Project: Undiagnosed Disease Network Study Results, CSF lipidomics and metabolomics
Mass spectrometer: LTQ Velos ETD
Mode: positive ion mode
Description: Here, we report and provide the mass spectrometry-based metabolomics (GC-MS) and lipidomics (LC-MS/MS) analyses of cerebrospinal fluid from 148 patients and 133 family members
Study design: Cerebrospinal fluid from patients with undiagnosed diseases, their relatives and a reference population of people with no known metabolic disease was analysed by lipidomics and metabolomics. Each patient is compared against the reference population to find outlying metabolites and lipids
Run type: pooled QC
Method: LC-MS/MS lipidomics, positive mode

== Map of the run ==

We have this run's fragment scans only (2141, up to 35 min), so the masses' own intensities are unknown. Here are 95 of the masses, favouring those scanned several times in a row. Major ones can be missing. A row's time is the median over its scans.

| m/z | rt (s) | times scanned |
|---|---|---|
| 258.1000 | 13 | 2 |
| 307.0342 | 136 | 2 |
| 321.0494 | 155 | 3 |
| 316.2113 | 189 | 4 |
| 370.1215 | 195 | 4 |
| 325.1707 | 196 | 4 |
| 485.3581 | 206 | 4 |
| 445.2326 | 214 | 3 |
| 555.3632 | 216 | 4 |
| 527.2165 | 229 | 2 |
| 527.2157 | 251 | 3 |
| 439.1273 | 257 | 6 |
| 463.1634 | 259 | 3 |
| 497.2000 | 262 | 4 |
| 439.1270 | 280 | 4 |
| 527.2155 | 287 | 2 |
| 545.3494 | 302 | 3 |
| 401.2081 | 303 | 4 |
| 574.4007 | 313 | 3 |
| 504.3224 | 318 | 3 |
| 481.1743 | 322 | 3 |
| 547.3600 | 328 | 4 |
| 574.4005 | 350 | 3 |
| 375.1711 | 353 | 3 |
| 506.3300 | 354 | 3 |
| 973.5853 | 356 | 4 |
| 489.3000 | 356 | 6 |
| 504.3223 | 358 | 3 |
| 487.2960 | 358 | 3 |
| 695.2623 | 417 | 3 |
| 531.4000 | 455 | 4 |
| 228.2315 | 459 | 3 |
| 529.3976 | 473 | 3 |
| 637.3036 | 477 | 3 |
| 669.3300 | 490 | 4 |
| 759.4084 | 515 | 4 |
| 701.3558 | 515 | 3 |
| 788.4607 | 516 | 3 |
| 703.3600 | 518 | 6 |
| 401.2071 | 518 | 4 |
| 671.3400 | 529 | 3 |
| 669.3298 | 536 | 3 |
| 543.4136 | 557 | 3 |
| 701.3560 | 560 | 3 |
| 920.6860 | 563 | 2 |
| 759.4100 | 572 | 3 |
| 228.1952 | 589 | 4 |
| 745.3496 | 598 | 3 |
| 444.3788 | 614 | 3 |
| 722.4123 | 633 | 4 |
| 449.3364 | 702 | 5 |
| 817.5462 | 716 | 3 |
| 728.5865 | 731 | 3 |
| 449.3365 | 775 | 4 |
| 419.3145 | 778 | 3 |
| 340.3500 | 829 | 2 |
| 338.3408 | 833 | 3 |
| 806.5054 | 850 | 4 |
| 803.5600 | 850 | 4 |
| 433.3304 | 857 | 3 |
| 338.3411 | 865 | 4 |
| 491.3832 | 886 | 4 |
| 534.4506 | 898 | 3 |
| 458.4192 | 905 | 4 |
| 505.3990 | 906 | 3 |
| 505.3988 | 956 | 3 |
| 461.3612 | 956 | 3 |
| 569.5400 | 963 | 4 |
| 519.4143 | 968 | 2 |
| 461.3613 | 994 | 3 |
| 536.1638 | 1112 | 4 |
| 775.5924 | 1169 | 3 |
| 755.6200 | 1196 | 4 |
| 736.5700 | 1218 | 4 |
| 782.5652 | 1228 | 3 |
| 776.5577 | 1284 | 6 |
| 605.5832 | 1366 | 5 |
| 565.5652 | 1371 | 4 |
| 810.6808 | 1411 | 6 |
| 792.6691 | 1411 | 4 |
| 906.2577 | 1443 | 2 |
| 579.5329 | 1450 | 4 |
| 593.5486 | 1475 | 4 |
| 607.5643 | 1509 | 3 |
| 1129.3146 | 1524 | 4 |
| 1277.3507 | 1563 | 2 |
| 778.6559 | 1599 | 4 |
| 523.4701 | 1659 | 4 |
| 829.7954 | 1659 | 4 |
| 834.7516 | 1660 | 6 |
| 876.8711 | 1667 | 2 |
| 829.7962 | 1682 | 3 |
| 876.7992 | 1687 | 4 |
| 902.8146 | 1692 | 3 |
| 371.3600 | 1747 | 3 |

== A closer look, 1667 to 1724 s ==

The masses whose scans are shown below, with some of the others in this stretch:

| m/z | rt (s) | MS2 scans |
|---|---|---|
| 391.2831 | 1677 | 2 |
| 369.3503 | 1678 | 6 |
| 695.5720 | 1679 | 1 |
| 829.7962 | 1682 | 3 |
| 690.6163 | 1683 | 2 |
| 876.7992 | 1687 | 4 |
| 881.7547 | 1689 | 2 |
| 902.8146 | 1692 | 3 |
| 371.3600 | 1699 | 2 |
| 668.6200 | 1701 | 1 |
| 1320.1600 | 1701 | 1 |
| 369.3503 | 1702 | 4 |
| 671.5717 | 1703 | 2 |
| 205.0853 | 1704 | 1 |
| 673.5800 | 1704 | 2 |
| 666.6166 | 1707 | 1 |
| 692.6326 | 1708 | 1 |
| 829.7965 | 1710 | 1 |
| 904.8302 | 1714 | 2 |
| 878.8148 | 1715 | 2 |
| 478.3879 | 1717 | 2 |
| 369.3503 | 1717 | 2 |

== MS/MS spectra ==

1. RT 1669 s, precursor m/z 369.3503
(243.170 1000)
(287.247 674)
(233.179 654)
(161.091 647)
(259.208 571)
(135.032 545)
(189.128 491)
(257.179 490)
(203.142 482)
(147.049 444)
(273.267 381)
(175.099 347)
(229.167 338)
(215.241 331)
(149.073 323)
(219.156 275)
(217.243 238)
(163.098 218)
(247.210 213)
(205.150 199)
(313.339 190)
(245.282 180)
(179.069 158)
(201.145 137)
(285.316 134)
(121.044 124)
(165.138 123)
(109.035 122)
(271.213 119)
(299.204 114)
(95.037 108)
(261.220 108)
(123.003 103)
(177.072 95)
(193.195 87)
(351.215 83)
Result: Composition C27H45+; not identified further. A better scan would help confirm this. Some main peaks are unassigned, so the spectrum may be mixed.

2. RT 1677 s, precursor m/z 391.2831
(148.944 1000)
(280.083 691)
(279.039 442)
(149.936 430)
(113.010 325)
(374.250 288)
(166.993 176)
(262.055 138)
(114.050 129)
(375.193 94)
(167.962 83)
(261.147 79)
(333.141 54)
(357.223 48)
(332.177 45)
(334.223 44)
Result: Tentative composition C24H39O4+. Some main peaks are unassigned, so the spectrum may be mixed.

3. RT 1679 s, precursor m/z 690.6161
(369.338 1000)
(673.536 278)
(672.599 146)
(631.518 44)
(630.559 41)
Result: Tentative composition C47H80NO2+.
Annotated peaks:
- 630.559 C44H72NO+ (C3H8O lost)
- 369.338 C26H43N+•

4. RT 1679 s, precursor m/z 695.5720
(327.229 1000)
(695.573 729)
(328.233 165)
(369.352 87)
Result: Probably CE 20:4, C47H76O2, as [M+Na]+.
Annotated peaks:
- 695.573 precursor
- 369.352 C27H45+
- 327.229 C20H32NaO2+

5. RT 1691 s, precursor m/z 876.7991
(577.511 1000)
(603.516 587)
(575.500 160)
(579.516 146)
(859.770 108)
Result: Composition C55H106NO6+; not identified further.

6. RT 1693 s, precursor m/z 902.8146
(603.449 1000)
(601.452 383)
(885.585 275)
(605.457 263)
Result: Tentative composition C57H108NO6+. Some main peaks are unassigned, so the spectrum may be mixed.

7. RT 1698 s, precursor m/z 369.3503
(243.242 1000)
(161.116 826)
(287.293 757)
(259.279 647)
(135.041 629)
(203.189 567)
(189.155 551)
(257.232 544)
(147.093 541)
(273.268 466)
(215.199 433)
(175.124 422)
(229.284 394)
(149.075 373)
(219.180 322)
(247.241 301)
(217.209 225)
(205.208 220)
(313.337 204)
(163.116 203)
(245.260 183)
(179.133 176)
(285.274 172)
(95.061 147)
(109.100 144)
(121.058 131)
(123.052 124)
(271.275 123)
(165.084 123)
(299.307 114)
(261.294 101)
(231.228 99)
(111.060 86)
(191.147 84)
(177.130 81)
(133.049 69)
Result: Composition C27H45+; not identified further. A better scan would help confirm this. Some main peaks are unassigned, so the spectrum may be mixed.

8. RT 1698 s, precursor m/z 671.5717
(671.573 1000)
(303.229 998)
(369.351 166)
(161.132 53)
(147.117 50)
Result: Tentative: CE 18:2 (C45H76O2, [M+Na]+). Double-bond position and branching are not determined. Belongs to cholesteryl ester.
Annotated peaks:
- 671.573 precursor
- 369.351 C27H45+
- 303.229 C18H32NaO2+
- 161.132 C12H17+

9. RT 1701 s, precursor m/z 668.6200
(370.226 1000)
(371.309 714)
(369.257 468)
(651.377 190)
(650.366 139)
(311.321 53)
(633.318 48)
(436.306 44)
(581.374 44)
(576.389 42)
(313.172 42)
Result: Tentative composition C41H82NO5+. A better scan would help confirm this. Some main peaks are unassigned, so the spectrum may be mixed.

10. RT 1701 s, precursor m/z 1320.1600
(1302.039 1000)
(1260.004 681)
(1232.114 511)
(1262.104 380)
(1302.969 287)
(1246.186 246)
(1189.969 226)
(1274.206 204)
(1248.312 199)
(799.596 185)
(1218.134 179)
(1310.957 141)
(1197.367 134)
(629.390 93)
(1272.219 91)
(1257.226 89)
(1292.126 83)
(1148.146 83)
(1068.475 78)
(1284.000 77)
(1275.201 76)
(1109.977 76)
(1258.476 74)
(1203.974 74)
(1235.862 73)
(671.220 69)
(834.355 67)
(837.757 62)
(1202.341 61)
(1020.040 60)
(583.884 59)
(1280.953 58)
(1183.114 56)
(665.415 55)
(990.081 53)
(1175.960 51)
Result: Tentative composition C90H152NaO4+. Another ion of the same compound would help confirm this.

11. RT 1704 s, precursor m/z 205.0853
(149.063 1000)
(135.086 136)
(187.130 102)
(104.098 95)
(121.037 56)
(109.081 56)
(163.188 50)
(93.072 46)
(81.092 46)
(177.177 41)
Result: Tentative composition C12H13O3+. A better scan would help confirm this. Some main peaks are unassigned, so the spectrum may be mixed.

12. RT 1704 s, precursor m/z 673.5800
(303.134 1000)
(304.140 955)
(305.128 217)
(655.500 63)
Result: Tentative composition C45H76NaO2+. The selected precursor is its M+2 isotope peak.

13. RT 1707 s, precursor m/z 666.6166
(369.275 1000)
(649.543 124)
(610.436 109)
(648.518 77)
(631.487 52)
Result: Elutes with scan 8, and together they fit one molecule, C45H76O2, as [M+Na]+ there and [M+NH4]+ here. The ion is then C45H80NO2+.

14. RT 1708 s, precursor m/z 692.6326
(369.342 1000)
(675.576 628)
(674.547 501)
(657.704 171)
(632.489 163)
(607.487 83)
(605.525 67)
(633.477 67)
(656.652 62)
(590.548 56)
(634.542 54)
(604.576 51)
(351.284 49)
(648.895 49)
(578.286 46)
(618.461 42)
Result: Composition C47H82NO2+; not identified further. A better scan would help confirm this.

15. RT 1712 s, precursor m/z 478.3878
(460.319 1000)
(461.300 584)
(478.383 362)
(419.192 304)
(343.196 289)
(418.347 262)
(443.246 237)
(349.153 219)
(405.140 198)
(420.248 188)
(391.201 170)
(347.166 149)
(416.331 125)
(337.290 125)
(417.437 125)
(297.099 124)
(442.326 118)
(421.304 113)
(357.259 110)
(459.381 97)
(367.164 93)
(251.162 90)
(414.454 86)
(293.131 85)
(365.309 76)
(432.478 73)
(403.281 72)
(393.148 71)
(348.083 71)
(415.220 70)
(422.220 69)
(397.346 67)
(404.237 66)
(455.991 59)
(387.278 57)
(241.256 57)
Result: Tentative composition C29H52NO4+. A better scan would help confirm this. Some main peaks are unassigned, so the spectrum may be mixed.

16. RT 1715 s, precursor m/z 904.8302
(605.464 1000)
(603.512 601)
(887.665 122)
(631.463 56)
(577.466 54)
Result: Tentative composition C57H110NO6+. A better scan would help confirm this. Some main peaks are unassigned, so the spectrum may be mixed.

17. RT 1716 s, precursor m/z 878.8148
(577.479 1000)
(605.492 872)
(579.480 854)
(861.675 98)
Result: Tentative composition C55H108NO6+. A better scan would help confirm this. Some main peaks are unassigned, so the spectrum may be mixed.

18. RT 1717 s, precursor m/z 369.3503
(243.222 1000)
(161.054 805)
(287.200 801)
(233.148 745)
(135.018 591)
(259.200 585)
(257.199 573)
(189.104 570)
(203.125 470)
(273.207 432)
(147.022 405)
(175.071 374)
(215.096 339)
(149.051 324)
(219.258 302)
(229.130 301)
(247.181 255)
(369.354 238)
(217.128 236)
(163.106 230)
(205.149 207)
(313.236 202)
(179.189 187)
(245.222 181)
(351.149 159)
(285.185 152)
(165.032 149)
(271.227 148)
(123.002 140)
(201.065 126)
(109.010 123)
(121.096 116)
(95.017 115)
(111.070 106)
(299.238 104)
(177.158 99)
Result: Composition C27H45+; not identified further. A better scan would help confirm this. Some main peaks are unassigned, so the spectrum may be mixed.

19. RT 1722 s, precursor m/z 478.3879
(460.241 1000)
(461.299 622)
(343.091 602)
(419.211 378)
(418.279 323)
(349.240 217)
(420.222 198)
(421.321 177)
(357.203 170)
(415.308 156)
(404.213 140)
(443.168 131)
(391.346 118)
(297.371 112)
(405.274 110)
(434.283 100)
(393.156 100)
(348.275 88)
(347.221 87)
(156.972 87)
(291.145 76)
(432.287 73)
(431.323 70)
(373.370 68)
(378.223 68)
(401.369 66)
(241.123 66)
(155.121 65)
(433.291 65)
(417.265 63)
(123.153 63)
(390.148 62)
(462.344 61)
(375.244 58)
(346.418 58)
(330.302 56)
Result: Tentative composition C29H52NO4+. A better scan would help confirm this. Some main peaks are unassigned, so the spectrum may be mixed.

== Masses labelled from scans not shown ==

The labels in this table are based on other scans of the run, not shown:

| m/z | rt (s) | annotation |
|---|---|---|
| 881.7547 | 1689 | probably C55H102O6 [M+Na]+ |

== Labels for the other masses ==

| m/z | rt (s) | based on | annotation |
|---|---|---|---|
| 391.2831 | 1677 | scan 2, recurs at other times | tentatively C24H39O4+ (the spectrum may be mixed) (perhaps background, or a peak's tail) |
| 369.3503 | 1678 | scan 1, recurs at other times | probably C27H45+ (the spectrum may be mixed) (perhaps background, or a peak's tail) |
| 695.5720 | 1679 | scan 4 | likely CE 20:4, C47H76O2 [M+Na]+ |
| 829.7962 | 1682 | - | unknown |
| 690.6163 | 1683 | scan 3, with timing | probably [M+NH4]+ of the molecule that gives 695.5720 (likely CE 20:4) |
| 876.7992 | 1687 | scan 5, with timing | probably [M+NH4]+ of the molecule that gives 881.7547 (C55H102O6) |
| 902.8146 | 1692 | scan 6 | tentatively C57H108NO6+ (the spectrum may be mixed) |
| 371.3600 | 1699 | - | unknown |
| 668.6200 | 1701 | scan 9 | tentatively C41H82NO5+ (the spectrum may be mixed) |
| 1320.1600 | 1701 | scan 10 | tentatively C90H152NaO4+ |
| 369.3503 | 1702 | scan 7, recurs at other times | probably C27H45+ (the spectrum may be mixed) (perhaps background, or a peak's tail) |
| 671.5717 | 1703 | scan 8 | tentatively CE 18:2 or an isomer, C45H76O2 [M+Na]+ |
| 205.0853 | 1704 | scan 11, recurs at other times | tentatively C12H13O3+ (the spectrum may be mixed) (perhaps background, or a peak's tail) |
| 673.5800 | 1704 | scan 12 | perhaps an isotope peak of C45H76NaO2+ |
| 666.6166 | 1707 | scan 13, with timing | probably [M+NH4]+ of the molecule that gives 671.5717 (tentatively CE 18:2 or an isomer) |
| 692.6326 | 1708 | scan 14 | probably C47H82NO2+ |
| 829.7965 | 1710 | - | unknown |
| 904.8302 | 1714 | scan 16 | tentatively C57H110NO6+ (the spectrum may be mixed) |
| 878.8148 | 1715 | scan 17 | tentatively C55H108NO6+ (the spectrum may be mixed) |
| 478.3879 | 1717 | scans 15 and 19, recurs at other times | tentatively C29H52NO4+ (the spectrum may be mixed) (perhaps background, or a peak's tail) |
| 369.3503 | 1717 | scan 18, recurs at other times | probably C27H45+ (the spectrum may be mixed) (perhaps background, or a peak's tail) |

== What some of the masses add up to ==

- At 1679 s, 2 masses probably come from one molecule, likely CE 20:4 (C47H76O2): 695.5720 [M+Na]+ and 690.6163 [M+NH4]+.
- At 1689 s, 2 masses probably come from one molecule, C55H102O6: 881.7547 [M+Na]+ and 876.7992 [M+NH4]+.
- At 1703 s, 2 masses probably come from one molecule, tentatively CE 18:2 or an isomer (C45H76O2): 671.5717 [M+Na]+ and 666.6166 [M+NH4]+.